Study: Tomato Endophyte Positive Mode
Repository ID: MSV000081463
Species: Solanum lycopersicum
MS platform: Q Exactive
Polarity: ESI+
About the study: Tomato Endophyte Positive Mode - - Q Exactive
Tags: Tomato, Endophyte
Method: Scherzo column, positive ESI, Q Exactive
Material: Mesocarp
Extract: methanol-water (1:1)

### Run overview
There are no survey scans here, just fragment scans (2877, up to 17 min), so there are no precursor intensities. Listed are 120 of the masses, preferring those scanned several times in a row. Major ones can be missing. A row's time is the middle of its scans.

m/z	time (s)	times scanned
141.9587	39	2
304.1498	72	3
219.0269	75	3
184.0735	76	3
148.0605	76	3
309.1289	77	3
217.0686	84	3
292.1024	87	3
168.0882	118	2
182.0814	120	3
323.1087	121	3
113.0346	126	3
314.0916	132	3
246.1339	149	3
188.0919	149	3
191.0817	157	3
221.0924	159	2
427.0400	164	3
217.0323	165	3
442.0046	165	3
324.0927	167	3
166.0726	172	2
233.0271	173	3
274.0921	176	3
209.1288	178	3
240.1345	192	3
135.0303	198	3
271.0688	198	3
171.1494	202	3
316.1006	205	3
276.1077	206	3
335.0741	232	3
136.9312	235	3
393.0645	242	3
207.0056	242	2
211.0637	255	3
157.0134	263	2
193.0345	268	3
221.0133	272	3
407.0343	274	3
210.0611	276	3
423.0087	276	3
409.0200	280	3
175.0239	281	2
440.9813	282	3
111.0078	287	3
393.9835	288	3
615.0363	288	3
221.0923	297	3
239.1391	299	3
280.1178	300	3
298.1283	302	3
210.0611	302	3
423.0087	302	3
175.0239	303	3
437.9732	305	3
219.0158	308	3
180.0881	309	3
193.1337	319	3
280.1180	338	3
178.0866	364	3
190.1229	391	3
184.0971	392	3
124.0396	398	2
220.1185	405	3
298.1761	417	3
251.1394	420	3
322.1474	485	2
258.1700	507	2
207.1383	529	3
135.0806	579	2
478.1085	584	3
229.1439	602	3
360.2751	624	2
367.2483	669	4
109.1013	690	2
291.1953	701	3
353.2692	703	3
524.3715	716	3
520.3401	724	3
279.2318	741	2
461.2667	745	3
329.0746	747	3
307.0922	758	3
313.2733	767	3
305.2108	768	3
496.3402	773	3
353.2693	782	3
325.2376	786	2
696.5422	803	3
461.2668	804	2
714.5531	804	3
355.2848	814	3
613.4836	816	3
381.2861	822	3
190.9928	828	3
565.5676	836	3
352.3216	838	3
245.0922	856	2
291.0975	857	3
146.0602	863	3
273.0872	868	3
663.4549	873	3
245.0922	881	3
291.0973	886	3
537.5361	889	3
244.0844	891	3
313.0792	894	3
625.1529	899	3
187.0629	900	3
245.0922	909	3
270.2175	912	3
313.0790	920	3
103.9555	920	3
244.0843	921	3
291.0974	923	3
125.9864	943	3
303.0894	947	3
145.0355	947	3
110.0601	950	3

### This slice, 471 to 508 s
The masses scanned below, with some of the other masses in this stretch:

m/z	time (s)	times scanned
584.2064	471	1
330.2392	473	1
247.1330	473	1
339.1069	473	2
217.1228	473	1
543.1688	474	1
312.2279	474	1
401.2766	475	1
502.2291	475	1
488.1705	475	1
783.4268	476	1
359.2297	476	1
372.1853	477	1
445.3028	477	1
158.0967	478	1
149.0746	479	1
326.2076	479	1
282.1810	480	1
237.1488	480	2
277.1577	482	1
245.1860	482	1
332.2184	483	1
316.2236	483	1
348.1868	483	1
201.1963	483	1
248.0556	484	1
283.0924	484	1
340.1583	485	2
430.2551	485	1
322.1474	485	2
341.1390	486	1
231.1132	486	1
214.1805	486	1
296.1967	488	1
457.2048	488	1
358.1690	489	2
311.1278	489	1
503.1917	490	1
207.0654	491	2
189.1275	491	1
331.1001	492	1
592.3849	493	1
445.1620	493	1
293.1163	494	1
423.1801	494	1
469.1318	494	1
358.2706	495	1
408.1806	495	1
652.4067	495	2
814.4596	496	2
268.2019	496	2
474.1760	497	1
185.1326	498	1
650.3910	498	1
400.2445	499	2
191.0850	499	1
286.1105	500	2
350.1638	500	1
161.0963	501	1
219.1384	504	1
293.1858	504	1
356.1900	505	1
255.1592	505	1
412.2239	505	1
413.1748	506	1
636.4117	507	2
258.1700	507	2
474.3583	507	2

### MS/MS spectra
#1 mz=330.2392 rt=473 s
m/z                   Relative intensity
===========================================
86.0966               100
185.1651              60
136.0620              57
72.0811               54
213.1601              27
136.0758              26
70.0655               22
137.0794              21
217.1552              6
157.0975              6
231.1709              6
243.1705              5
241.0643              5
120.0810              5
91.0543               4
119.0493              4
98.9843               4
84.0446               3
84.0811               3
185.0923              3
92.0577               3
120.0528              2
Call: C16H32N3O4+; most likely C16H31N3O4 as [M+H]+. No structure assigned. Confidence 0.95.
Annotated peaks: 70.0655 = C4H8N+; 72.0811 = C4H10N+; 86.0966 = C5H12N+; 91.0543 = C7H7+; 119.0493 = C8H7O+; 120.0810 = C8H10N+; 136.0758 = C8H10NO+; 157.0975 = C7H13N2O2+ (loss of C9H19NO2); 185.1651 = C10H21N2O+ (loss of C6H11NO3); 213.1601 = C11H21N2O2+ (loss of C5H11NO2); 217.1552 = C10H21N2O3+ (loss of C6H11NO); 231.1709 = C11H23N2O3+ (loss of C5H9NO); 243.1705 = C12H23N2O3+ (loss of C4H9NO)
Structure candidates for C16H31N3O4 [M+H]+, most likely first: Leu-Val-Val, CC(C)CC(N)C(=O)NC(C(=O)NC(C(=O)O)C(C)C)C(C)C 0.11; Ile-Val-Val, CCC(C)C(N)C(=O)NC(C(=O)NC(C(=O)O)C(C)C)C(C)C 0.05; Val-Ile-Val, CCC(C)C(NC(=O)C(N)C(C)C)C(=O)NC(C(=O)O)C(C)C 0.05; Val-Leu-Val, CC(C)CC(NC(=O)C(N)C(C)C)C(=O)NC(C(=O)O)C(C)C 0.03; something else 0.76

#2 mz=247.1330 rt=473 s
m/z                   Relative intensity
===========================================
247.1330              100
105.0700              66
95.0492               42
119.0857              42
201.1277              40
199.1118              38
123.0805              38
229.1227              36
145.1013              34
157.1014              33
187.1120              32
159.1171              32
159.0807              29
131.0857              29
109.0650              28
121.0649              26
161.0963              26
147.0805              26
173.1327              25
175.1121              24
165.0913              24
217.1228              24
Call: Composition C15H19O3+; not identified further. Confidence 1.00. Likely class: Prenol lipids.
Annotated peaks: 95.0492 = C6H7O+ (loss of C9H12O2); 105.0700 = C8H9+ (loss of C7H10O3); 109.0650 = C7H9O+ (loss of C8H10O2); 119.0857 = C9H11+ (loss of C6H8O3); 121.0649 = C8H9O+ (loss of C7H10O2); 123.0805 = C8H11O+ (loss of C7H8O2); 131.0857 = C10H11+ (loss of C5H8O3); 145.1013 = C11H13+ (loss of C4H6O3); 147.0805 = C10H11O+ (loss of C5H8O2); 157.1014 = C12H13+ (loss of C3H6O3); 159.0807 = C11H11O+ (loss of C4H8O2); 159.1171 = C12H15+ (loss of C3H4O3); 161.0963 = C11H13O+ (loss of C4H6O2); 165.0913 = C10H13O2+ (loss of C5H6O); 173.1327 = C13H17+ (loss of C2H2O3); 175.1121 = C12H15O+ (loss of C3H4O2); 187.1120 = C13H15O+ (loss of C2H4O2); 199.1118 = C14H15O+ (loss of CH4O2); 201.1277 = C14H17O+ (loss of CH2O2); 217.1228 = C14H17O2+ (loss of CH2O); 229.1227 = C15H17O2+ (loss of H2O); 247.1330 = C15H19O3+ precursor

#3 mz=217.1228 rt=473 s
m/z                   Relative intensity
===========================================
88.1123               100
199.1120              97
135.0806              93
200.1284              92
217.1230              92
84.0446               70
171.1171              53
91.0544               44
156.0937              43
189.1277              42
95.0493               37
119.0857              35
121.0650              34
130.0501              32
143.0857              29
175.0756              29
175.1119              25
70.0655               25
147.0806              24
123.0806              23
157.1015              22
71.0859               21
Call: Neutral losses: H2O to 199.1120, CO to 189.1277, C3H6 to 175.0756, CH2O2 to 171.1171. Small ions: 171.1171 C13H15+, 157.1015 C12H13+, 143.0857 C11H11+, 135.0806 C9H11O+, 123.0806 C8H11O+, 121.0650 C8H9O+, 119.0857 C9H11+, 95.0493 C6H7O+, 91.0544 C7H7+, 88.1123 C5H14N+, 71.0859 C5H11+, 70.0655 C4H8N+.

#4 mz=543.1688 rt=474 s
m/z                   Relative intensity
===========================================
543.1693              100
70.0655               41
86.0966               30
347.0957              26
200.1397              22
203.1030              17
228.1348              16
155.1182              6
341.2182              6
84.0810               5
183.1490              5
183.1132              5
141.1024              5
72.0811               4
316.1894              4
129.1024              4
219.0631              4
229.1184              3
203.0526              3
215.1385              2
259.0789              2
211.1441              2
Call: Small ions: 155.1182 C8H15N2O+, 141.1024 C7H13N2O+, 129.1024 C6H13N2O+, 86.0966 C5H12N+, 84.0810 C5H10N+, 72.0811 C4H10N+, 70.0655 C4H8N+.

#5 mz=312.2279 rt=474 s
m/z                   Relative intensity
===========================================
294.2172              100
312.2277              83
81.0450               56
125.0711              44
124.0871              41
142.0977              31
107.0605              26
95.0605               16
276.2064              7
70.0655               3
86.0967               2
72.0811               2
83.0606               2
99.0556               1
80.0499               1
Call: C16H30N3O3+; most likely C16H29N3O3 as [M+H]+. No structure assigned. Confidence 0.82.
Annotated peaks: 81.0450 = C4H5N2+; 95.0605 = C5H7N2+; 107.0605 = C6H7N2+; 124.0871 = C6H10N3+ (loss of C10H20O3); 125.0711 = C6H9N2O+ (loss of C10H21NO2); 142.0977 = C6H12N3O+ (loss of C10H18O2); 276.2064 = C16H26N3O+ (loss of 2 H2O); 294.2172 = C16H28N3O2+ (loss of H2O); 312.2277 = C16H30N3O3+ precursor
Structure candidates for C16H29N3O3 [M+H]+, most likely first: O=C(CCCCCCCCCO)NC(CO)Cc1cnc[nH]1 (in silico) 0.13; something else 0.87

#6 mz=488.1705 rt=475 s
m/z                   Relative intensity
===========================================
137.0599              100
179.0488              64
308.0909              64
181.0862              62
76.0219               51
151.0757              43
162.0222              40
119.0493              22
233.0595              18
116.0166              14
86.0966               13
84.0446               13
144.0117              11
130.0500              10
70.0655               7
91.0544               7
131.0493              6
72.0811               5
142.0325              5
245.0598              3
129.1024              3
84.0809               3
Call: C20H30N3O9S+; most likely C20H29N3O9S as [M+H]+. No structure assigned. Confidence 0.98.
Annotated peaks: 70.0655 = C4H8N+; 72.0811 = C4H10N+; 76.0219 = C2H6NS+; 84.0446 = C4H6NO+; 86.0966 = C5H12N+; 91.0544 = C7H7+; 116.0166 = C4H6NOS+; 119.0493 = C8H7O+; 130.0500 = C5H8NO3+; 131.0493 = C9H7O+; 137.0599 = C8H9O2+; 142.0325 = C6H8NOS+; 144.0117 = C5H6NO2S+; 151.0757 = C9H11O2+; 162.0222 = C5H8NO3S+; 181.0862 = C10H13O3+
Structure candidates for C20H29N3O9S [M+H]+, most likely first: COc1cc(C(CCO)SCC(NC(=O)CCC(N)C(=O)O)C(=O)NCC(=O)O)ccc1O (in silico) 0.18; COc1cc(CC(CO)SCC(NC(=O)CCC(N)C(=O)O)C(=O)NCC(=O)O)ccc1O 0.06; something else 0.76

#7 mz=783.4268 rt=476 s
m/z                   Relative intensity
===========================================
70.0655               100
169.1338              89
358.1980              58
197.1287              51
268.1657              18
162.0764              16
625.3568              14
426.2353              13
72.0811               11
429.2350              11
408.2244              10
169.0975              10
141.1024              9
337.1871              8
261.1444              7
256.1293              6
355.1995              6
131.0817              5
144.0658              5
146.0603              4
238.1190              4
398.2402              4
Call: C35H59N8O12+; most likely C35H58N8O12 as [M+H]+. No structure assigned. Confidence 0.89. Likely class: Polypeptides.
Annotated peaks: 70.0655 = C4H8N+; 72.0811 = C4H10N+; 131.0817 = C5H11N2O2+; 141.1024 = C7H13N2O+; 144.0658 = C6H10NO3+; 162.0764 = C6H12NO4+; 169.0975 = C8H13N2O2+; 169.1338 = C9H17N2O+; 197.1287 = C10H17N2O2+; 256.1293 = C11H18N3O4+; 261.1444 = C11H21N2O5+; 268.1657 = C13H22N3O3+

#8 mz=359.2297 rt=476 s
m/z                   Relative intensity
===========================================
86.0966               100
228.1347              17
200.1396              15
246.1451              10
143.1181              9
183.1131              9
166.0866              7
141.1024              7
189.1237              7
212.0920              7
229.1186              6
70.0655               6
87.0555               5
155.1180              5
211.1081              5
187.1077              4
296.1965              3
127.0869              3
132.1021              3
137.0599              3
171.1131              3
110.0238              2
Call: Tentatively Leu-Asn-Ile, CCC(C)C(NC(=O)C(CC(N)=O)NC(=O)C(N)CC(C)C)C(=O)O or a related isomer (C16H30N4O5, [M+H]+). Confidence 0.52.
Annotated peaks: 70.0655 = C4H8N+; 86.0966 = C5H12N+; 87.0555 = C3H7N2O+; 141.1024 = C7H13N2O+; 143.1181 = C7H15N2O+; 155.1180 = C8H15N2O+; 166.0866 = C9H12NO2+ (loss of C7H19N3O3); 183.1131 = C9H15N2O2+ (loss of C7H16N2O3); 189.1237 = C8H17N2O3+ (loss of C8H14N2O2); 200.1396 = C9H18N3O2+ (loss of C7H13NO3); 211.1081 = C10H15N2O3+ (loss of C6H16N2O2); 212.0920 = C10H14NO4+ (loss of C6H17N3O); 228.1347 = C10H18N3O3+ (loss of C6H13NO2); 229.1186 = C10H17N2O4+ (loss of C6H14N2O); 246.1451 = C10H20N3O4+ (loss of C6H11NO)
Structure candidates for C16H30N4O5 [M+H]+, most likely first: Leu-Asn-Ile, CCC(C)C(NC(=O)C(CC(N)=O)NC(=O)C(N)CC(C)C)C(=O)O 0.17; Ile-Asn-Ile, CCC(C)C(N)C(=O)NC(CC(N)=O)C(=O)NC(C(=O)O)C(C)CC 0.12; Ile-Asn-Leu, CCC(C)C(N)C(=O)NC(CC(N)=O)C(=O)NC(CC(C)C)C(=O)O 0.07; Leu-Asn-Leu, CC(C)CC(N)C(=O)NC(CC(N)=O)C(=O)NC(CC(C)C)C(=O)O 0.06; something else 0.58

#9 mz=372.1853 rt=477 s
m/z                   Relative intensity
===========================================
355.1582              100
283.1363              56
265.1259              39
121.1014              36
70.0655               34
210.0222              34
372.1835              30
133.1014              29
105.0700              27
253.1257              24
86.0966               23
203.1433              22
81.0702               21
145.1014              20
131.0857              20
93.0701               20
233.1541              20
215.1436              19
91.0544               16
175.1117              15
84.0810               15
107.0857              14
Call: Ion formula probably C18H30NO5S+. This spectrum alone may not be enough to confirm it. Confidence 0.62.
Annotated peaks: 70.0655 = C4H8N+; 81.0702 = C6H9+; 84.0810 = C5H10N+; 86.0966 = C5H12N+; 91.0544 = C7H7+; 93.0701 = C7H9+; 105.0700 = C8H9+; 107.0857 = C8H11+; 121.1014 = C9H13+; 131.0857 = C10H11+; 133.1014 = C10H13+; 145.1014 = C11H13+; 175.1117 = C12H15O+ (loss of C6H15NO4S); 203.1433 = C14H19O+ (loss of C4H11NO4S); 215.1436 = C15H19O+; 233.1541 = C15H21O2+ (loss of C3H9NO3S); 253.1257 = C14H21O2S+ (loss of C4H9NO3); 265.1259 = C15H21O2S+ (loss of C3H9NO3); 283.1363 = C15H23O3S+ (loss of C3H7NO2); 355.1582 = C18H27O5S+ (loss of NH3); 372.1835 = C18H30NO5S+ precursor

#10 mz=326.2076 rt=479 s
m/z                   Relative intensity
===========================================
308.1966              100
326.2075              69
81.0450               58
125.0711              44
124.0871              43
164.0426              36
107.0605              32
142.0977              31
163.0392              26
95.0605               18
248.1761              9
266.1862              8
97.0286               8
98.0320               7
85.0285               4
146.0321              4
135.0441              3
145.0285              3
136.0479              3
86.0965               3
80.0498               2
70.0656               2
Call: C16H28N3O4+; most likely C16H27N3O4 as [M+H]+. No structure assigned. Confidence 0.95.
Annotated peaks: 81.0450 = C4H5N2+; 85.0285 = C4H5O2+; 95.0605 = C5H7N2+; 97.0286 = C5H5O2+; 107.0605 = C6H7N2+; 124.0871 = C6H10N3+; 125.0711 = C6H9N2O+; 142.0977 = C6H12N3O+ (loss of C10H16O3); 163.0392 = C9H7O3+; 248.1761 = C14H22N3O+ (loss of C2H6O3); 266.1862 = C14H24N3O2+ (loss of C2H4O2); 308.1966 = C16H26N3O3+ (loss of H2O); 326.2075 = C16H28N3O4+ precursor

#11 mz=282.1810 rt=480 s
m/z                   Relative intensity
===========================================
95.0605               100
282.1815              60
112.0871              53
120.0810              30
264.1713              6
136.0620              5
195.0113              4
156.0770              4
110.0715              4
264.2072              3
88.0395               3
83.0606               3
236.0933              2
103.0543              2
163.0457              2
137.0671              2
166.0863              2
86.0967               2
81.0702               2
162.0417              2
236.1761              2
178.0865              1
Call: C14H24N3O3+; most likely C14H23N3O3 as [M+H]+. No structure assigned. Confidence 0.94.
Annotated peaks: 95.0605 = C5H7N2+ (loss of C9H17NO3); 112.0871 = C5H10N3+ (loss of C9H14O3); 120.0810 = C8H10N+ (loss of C6H14N2O3); 264.1713 = C14H22N3O2+ (loss of H2O); 282.1815 = C14H24N3O3+ precursor
Structure candidates for C14H23N3O3 [M+H]+, most likely first: His-C8:0, CCCCCCCC(=O)NC(Cc1ncc[nH]1)C(=O)O 0.23; 3-(1H-imidazol-5-yl)-2-(octanoylamino)propanoic acid, CCCCCCCC(=O)NC(Cc1cnc[nH]1)C(=O)O 0.08; O=C(O)CCCCCCCC(=O)NCCc1cnc[nH]1 (in silico) 0.06; something else 0.63

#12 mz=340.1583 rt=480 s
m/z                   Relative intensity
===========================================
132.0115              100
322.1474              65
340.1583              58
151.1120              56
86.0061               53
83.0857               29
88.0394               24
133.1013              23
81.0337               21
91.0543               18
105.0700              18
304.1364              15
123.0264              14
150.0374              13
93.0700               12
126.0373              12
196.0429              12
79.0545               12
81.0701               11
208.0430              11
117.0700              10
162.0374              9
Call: Ion formula probably C17H26NO4S+. Confidence 0.59.
Annotated peaks: 79.0545 = C6H7+; 81.0337 = C5H5O+; 81.0701 = C6H9+; 83.0857 = C6H11+; 86.0061 = C3H4NS+; 88.0394 = C3H6NO2+; 91.0543 = C7H7+; 93.0700 = C7H9+; 105.0700 = C8H9+; 117.0700 = C9H9+; 123.0264 = C7H7S+; 126.0373 = C6H8NS+; 132.0115 = C4H6NO2S+; 133.1013 = C10H13+; 150.0374 = C8H8NS+ (loss of C9H18O4); 151.1120 = C10H15O+ (loss of C7H11NO3S); 162.0374 = C9H8NS+ (loss of C8H18O4); 196.0429 = C9H10NO2S+ (loss of C8H16O2); 208.0430 = C10H10NO2S+ (loss of C7H16O2); 304.1364 = C17H22NO2S+ (loss of 2 H2O); 322.1474 = C17H24NO3S+ (loss of H2O); 340.1583 = C17H26NO4S+ precursor

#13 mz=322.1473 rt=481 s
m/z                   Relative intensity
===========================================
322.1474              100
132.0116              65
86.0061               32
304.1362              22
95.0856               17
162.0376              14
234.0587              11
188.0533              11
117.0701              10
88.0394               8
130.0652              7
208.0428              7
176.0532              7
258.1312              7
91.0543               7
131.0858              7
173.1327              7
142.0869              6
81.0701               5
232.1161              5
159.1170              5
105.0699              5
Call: Composition C17H24NO3S+; not identified further. Confidence 0.98.
Annotated peaks: 81.0701 = C6H9+; 86.0061 = C3H4NS+; 88.0394 = C3H6NO2+; 91.0543 = C7H7+; 95.0856 = C7H11+; 105.0699 = C8H9+; 117.0701 = C9H9+; 130.0652 = C9H8N+ (loss of C8H16O3S); 131.0858 = C10H11+ (loss of C7H13NO3S); 132.0116 = C4H6NO2S+ (loss of C13H18O); 142.0869 = C7H12NO2+ (loss of C10H12OS); 159.1170 = C12H15+ (loss of C5H9NO3S); 162.0376 = C9H8NS+ (loss of C8H16O3); 173.1327 = C13H17+ (loss of C4H7NO3S); 176.0532 = C10H10NS+ (loss of C7H14O3); 188.0533 = C11H10NS+ (loss of C6H14O3); 208.0428 = C10H10NO2S+ (loss of C7H14O); 232.1161 = C14H18NS+ (loss of C3H6O3); 234.0587 = C12H12NO2S+ (loss of C5H12O); 258.1312 = C16H20NS+ (loss of CH2O2 + H2O); 304.1362 = C17H22NO2S+ (loss of H2O); 322.1474 = C17H24NO3S+ precursor

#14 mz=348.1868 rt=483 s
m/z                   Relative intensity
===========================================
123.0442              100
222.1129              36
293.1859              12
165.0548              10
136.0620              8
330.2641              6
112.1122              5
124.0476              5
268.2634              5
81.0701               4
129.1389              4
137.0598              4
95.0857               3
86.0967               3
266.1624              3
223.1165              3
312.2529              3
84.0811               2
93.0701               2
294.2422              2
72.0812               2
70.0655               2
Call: Small ions: 136.0620 C5H6N5+, 123.0442 C7H7O2+, 112.1122 C7H14N+.

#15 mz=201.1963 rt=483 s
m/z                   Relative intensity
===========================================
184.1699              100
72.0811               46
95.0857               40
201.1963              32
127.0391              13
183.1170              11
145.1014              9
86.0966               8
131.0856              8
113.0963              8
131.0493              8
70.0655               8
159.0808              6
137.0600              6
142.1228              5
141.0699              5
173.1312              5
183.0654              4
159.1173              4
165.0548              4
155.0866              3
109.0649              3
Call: C11H25N2O+; most likely C11H24N2O as [M+H]+. No structure assigned. Confidence 0.96. Likely class: Carboximidic acids and derivatives.
Annotated peaks: 70.0655 = C4H8N+ (loss of C7H17NO); 72.0811 = C4H10N+ (loss of C7H15NO); 86.0966 = C5H12N+ (loss of C6H13NO); 95.0857 = C7H11+; 113.0963 = C7H13O+ (loss of C4H12N2); 142.1228 = C8H16NO+ (loss of C3H9N); 184.1699 = C11H22NO+ (loss of NH3); 201.1963 = C11H25N2O+ precursor

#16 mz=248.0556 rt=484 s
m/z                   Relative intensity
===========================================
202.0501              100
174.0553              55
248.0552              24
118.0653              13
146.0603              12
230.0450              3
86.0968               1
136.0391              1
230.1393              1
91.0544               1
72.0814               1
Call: Composition C12H10NO5+; not identified further. Confidence 1.00.
Annotated peaks: 118.0653 = C8H8N+ (loss of C4H2O5); 146.0603 = C9H8NO+ (loss of C3H2O4); 174.0553 = C10H8NO2+ (loss of C2H2O3); 202.0501 = C11H8NO3+ (loss of CH2O2); 248.0552 = C12H10NO5+ precursor

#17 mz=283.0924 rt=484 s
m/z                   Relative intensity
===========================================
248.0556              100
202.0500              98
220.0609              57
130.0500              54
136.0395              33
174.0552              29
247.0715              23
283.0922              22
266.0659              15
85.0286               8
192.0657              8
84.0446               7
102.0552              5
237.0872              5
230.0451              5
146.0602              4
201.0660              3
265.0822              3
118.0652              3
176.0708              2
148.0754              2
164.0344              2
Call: Composition C12H15N2O6+; not identified further. Confidence 1.00. Likely class: Carboxylic acids and derivatives.
Annotated peaks: 84.0446 = C4H6NO+ (loss of C8H9NO5); 85.0286 = C4H5O2+ (loss of C8H10N2O4); 102.0552 = C4H8NO2+ (loss of C8H7NO4); 130.0500 = C5H8NO3+ (loss of C7H7NO3); 136.0395 = C7H6NO2+ (loss of C5H9NO4); 174.0552 = C10H8NO2+ (loss of C2H7NO4); 192.0657 = C10H10NO3+ (loss of C2H5NO3); 202.0500 = C11H8NO3+; 220.0609 = C11H10NO4+ (loss of CH5NO2); 230.0451 = C12H8NO4+ (loss of 2 H2O + NH3); 237.0872 = C11H13N2O4+ (loss of CH2O2); 247.0715 = C12H11N2O4+ (loss of 2 H2O); 248.0556 = C12H10NO5+ (loss of H2O + NH3); 266.0659 = C12H12NO6+ (loss of NH3); 283.0922 = C12H15N2O6+ precursor

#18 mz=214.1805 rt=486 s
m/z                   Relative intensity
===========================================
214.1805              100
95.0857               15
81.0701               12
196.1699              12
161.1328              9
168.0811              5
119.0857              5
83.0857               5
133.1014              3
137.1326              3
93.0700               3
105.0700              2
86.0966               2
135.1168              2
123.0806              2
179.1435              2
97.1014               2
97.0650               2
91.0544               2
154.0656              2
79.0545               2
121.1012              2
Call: Composition C12H24NO2+; not identified further. Confidence 1.00.
Annotated peaks: 79.0545 = C6H7+; 81.0701 = C6H9+ (loss of C6H15NO2); 83.0857 = C6H11+ (loss of C6H13NO2); 86.0966 = C5H12N+ (loss of C7H12O2); 91.0544 = C7H7+; 93.0700 = C7H9+; 95.0857 = C7H11+ (loss of C5H13NO2); 97.0650 = C6H9O+ (loss of C6H15NO); 97.1014 = C7H13+ (loss of C5H11NO2); 105.0700 = C8H9+; 119.0857 = C9H11+; 121.1012 = C9H13+; 133.1014 = C10H13+; 135.1168 = C10H15+; 137.1326 = C10H17+ (loss of C2H7NO2); 161.1328 = C12H17+ (loss of 2 H2O + NH3); 179.1435 = C12H19O+ (loss of H2O + NH3); 196.1699 = C12H22NO+ (loss of H2O); 214.1805 = C12H24NO2+ precursor

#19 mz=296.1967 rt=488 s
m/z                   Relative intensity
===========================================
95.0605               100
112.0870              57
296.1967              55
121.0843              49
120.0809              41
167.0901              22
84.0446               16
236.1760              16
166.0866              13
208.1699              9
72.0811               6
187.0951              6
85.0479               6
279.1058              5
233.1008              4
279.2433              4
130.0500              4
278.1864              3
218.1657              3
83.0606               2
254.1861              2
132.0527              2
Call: Ion formula probably C15H26N3O3+. Another ion of the same compound would help confirm this. Confidence 0.51.
Annotated peaks: 72.0811 = C4H10N+; 84.0446 = C4H6NO+; 95.0605 = C5H7N2+; 112.0870 = C5H10N3+ (loss of C10H16O3); 120.0809 = C8H10N+ (loss of C7H16N2O3); 166.0866 = C9H12NO2+ (loss of C6H14N2O); 208.1699 = C13H22NO+ (loss of C2H4N2O2); 236.1760 = C13H22N3O+ (loss of C2H4O2); 296.1967 = C15H26N3O3+ precursor

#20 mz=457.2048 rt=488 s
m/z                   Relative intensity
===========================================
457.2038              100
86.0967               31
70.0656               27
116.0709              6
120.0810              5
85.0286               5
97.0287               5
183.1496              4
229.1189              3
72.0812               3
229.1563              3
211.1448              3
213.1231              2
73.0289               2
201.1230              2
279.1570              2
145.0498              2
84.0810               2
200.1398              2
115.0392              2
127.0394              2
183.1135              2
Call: Small ions: 145.0498 C6H9O4+, 127.0394 C6H7O3+, 120.0810 C8H10N+, 116.0709 C5H10NO2+, 115.0392 C5H7O3+, 97.0287 C5H5O2+, 86.0967 C5H12N+, 85.0286 C4H5O2+, 84.0810 C5H10N+, 73.0289 C3H5O2+, 72.0812 C4H10N+, 70.0656 C4H8N+.

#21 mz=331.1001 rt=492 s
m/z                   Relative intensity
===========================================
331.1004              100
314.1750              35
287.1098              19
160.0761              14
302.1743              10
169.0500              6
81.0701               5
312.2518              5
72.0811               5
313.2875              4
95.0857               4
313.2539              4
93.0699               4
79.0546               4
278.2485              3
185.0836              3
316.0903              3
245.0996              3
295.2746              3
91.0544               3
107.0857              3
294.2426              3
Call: Composition C12H20NaO9+; not identified further. Another ion of the same compound would help confirm this.

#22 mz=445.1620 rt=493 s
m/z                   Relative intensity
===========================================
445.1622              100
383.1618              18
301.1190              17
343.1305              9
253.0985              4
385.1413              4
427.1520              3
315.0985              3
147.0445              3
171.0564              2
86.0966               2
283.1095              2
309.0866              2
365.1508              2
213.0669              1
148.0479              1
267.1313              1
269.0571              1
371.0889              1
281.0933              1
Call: C17H30N2NaO8S+; most likely C17H30N2O8S as [M+Na]+. No structure assigned. Another ion of the same compound would help confirm this. Confidence 0.92.
Annotated peaks: 86.0966 = C5H12N+; 147.0445 = C9H7O2+; 253.0985 = C10H18N2NaO2S+ (loss of C7H12O6); 267.1313 = C11H20N2NaO4+ (loss of C6H10O4S); 269.0571 = C9H14N2NaO4S+ (loss of C8H16O4); 283.1095 = C11H20N2NaO3S+ (loss of C6H10O5); 315.0985 = C11H20N2NaO5S+ (loss of C6H10O3); 343.1305 = C13H24N2NaO5S+ (loss of C4H6O3); 365.1508 = C16H26N2NaO4S+ (loss of CH4O4); 383.1618 = C16H28N2NaO5S+ (loss of CH2O3); 385.1413 = C15H26N2NaO6S+ (loss of C2H4O2); 427.1520 = C17H28N2NaO7S+ (loss of H2O); 445.1622 = C17H30N2NaO8S+ precursor

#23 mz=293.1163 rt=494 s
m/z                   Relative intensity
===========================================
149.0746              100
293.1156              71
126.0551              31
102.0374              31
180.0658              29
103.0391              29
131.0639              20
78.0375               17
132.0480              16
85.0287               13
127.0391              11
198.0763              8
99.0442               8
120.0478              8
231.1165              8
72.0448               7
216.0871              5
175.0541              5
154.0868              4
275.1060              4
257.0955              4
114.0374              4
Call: Composition C11H21N2O5S+; not identified further. Confidence 0.91.
Annotated peaks: 72.0448 = C3H6NO+; 78.0375 = C2H8NS+; 85.0287 = C4H5O2+; 99.0442 = C5H7O2+ (loss of C6H14N2O3S); 102.0374 = C4H8NS+ (loss of C7H13NO5); 103.0391 = C4H7O3+ (loss of C7H14N2O2S); 120.0478 = C4H10NOS+ (loss of C7H11NO4); 126.0551 = C6H8NO2+ (loss of C5H13NO3S); 127.0391 = C6H7O3+ (loss of C5H14N2O2S); 131.0639 = C5H11N2S+ (loss of C6H10O5); 132.0480 = C5H10NOS+ (loss of C6H11NO4); 149.0746 = C5H13N2OS+ (loss of C6H8O4); 154.0868 = C8H12NO2+ (loss of C3H9NO3S); 175.0541 = C6H11N2O2S+ (loss of C5H10O3); 180.0658 = C9H10NO3+; 198.0763 = C9H12NO4+; 216.0871 = C9H14NO5+ (loss of C2H7NS); 231.1165 = C10H19N2O2S+ (loss of CH2O3); 275.1060 = C11H19N2O4S+ (loss of H2O); 293.1156 = C11H21N2O5S+ precursor

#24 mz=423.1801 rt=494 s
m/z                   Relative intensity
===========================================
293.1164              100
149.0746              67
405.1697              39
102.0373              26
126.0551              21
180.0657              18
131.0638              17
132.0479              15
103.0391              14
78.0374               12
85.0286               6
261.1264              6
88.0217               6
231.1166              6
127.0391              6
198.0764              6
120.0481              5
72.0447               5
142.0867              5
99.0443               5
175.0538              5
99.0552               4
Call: Comes out with scan 22, and the two masses fit one molecule, C17H30N2O8S, as [M+Na]+ there and [M+H]+ here. The ion is then C17H31N2O8S+.
Annotated peaks: 72.0447 = C3H6NO+; 78.0374 = C2H8NS+; 85.0286 = C4H5O2+; 88.0217 = C3H6NS+; 99.0443 = C5H7O2+; 99.0552 = C4H7N2O+; 102.0373 = C4H8NS+; 103.0391 = C4H7O3+; 120.0481 = C4H10NOS+; 126.0551 = C6H8NO2+; 127.0391 = C6H7O3+; 131.0638 = C5H11N2S+; 132.0479 = C5H10NOS+; 142.0867 = C7H12NO2+; 149.0746 = C5H13N2OS+; 180.0657 = C9H10NO3+; 198.0764 = C9H12NO4+; 231.1166 = C10H19N2O2S+ (loss of C7H12O6); 261.1264 = C11H21N2O3S+ (loss of C6H10O5); 293.1164 = C11H21N2O5S+ (loss of C6H10O3); 405.1697 = C17H29N2O7S+ (loss of H2O)
Structure candidates for C17H30N2O8S [M+H]+, most likely first: CC(C)(CO)C(O)C(=O)NCCC(=O)NCCSC(=O)CC(O)CCC(=O)O 0.11; CC(O)(CC(=O)O)CC(=O)SCCNC(=O)CCNC(=O)C(O)C(C)(C)CO (in silico) 0.05; something else 0.84

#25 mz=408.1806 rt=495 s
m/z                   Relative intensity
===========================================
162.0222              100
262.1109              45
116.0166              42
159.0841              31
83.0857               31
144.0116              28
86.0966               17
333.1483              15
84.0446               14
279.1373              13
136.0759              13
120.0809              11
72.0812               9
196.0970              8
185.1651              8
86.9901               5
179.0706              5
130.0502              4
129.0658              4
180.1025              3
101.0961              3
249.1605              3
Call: C16H30N3O7S+; most likely C16H29N3O7S as [M+H]+. No structure assigned. Confidence 0.97. Likely class: Carboxylic acids and derivatives.
Annotated peaks: 72.0812 = C4H10N+; 83.0857 = C6H11+; 84.0446 = C4H6NO+; 86.0966 = C5H12N+; 86.9901 = C3H3OS+; 116.0166 = C4H6NOS+; 120.0809 = C8H10N+; 129.0658 = C5H9N2O2+; 130.0502 = C5H8NO3+; 136.0759 = C8H10NO+; 144.0116 = C5H6NO2S+; 159.0841 = C8H15OS+; 162.0222 = C5H8NO3S+; 179.0706 = C10H11O3+; 185.1651 = C10H21N2O+; 196.0970 = C10H14NO3+; 262.1109 = C11H20NO4S+ (loss of C5H10N2O3); 279.1373 = C11H23N2O4S+ (loss of C5H7NO3); 333.1483 = C14H25N2O5S+ (loss of C2H5NO2)

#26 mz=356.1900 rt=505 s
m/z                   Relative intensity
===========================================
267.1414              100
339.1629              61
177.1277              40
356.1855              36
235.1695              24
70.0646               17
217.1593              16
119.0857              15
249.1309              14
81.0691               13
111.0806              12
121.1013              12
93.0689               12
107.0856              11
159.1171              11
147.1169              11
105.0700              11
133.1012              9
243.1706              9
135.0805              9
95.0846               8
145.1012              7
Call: Ion formula probably C17H27N2O6+. What was isolated is the M+1 isotope of that ion. Confidence 0.56.

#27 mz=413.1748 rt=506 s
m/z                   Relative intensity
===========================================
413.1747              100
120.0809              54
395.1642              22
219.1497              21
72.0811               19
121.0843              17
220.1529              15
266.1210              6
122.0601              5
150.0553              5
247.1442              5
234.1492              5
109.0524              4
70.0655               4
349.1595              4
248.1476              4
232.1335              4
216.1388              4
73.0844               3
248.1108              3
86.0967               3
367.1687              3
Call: Neutral losses: H2O to 395.1642. Small ions: 122.0601 C7H8NO+, 120.0809 C8H10N+, 86.0967 C5H12N+, 72.0811 C4H10N+, 70.0655 C4H8N+.

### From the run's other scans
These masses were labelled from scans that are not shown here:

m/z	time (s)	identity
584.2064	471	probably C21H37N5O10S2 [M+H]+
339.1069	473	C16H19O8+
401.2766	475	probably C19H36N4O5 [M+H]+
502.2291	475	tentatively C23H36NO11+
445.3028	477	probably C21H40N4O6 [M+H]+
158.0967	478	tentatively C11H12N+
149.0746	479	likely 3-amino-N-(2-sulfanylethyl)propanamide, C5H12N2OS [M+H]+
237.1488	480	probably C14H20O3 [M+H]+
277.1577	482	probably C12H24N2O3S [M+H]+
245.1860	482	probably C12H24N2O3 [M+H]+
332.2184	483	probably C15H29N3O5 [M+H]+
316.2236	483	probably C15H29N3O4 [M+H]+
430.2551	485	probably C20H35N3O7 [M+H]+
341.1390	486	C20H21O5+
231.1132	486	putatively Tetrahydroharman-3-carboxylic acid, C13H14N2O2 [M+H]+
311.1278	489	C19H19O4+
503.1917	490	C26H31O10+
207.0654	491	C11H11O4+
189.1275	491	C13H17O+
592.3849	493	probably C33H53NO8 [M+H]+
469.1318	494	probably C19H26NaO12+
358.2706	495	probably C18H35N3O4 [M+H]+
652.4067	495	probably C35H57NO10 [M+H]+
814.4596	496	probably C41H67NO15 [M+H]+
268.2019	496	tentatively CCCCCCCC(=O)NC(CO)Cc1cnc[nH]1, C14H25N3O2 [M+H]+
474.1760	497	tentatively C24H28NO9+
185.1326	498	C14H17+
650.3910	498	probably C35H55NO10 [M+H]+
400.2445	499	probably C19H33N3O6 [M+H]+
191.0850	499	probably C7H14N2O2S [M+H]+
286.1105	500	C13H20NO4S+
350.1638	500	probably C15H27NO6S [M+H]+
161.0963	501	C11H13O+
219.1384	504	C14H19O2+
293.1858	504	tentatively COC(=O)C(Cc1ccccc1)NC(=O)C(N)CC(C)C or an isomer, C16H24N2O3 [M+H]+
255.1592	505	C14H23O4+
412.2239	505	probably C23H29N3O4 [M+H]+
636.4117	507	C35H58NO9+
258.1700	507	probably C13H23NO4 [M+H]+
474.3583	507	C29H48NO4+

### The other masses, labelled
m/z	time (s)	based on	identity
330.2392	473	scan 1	probably C16H31N3O4 [M+H]+
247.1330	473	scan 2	C15H19O3+
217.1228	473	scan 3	no label
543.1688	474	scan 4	no label
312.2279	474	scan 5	probably C16H29N3O3 [M+H]+
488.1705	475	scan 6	probably C20H29N3O9S [M+H]+
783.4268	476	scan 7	probably C35H58N8O12 [M+H]+
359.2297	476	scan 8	tentatively Leu-Asn-Ile or an isomer, C16H30N4O5 [M+H]+
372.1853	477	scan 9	tentatively C18H30NO5S+
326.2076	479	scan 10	probably C16H27N3O4 [M+H]+
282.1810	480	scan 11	probably C14H23N3O3 [M+H]+
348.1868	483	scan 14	no label
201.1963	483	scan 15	probably C11H24N2O [M+H]+
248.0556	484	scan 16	C12H10NO5+
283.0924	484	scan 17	C12H15N2O6+
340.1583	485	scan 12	tentatively C17H26NO4S+
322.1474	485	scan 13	C17H24NO3S+
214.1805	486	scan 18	C12H24NO2+
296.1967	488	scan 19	tentatively C15H26N3O3+
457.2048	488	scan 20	no label
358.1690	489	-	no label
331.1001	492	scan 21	probably C12H20NaO9+
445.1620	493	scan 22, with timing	probably [M+Na]+ of the molecule that gives 423.1801 (C17H30N2O8S)
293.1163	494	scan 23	C11H21N2O5S+
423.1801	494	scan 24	probably C17H30N2O8S [M+H]+
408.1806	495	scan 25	probably C16H29N3O7S [M+H]+
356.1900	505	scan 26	perhaps an isotope peak of C17H27N2O6+
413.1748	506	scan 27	no label

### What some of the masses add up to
- At 494 s, 2 masses probably come from one molecule, C17H30N2O8S: 423.1801 [M+H]+ and 445.1620 [M+Na]+.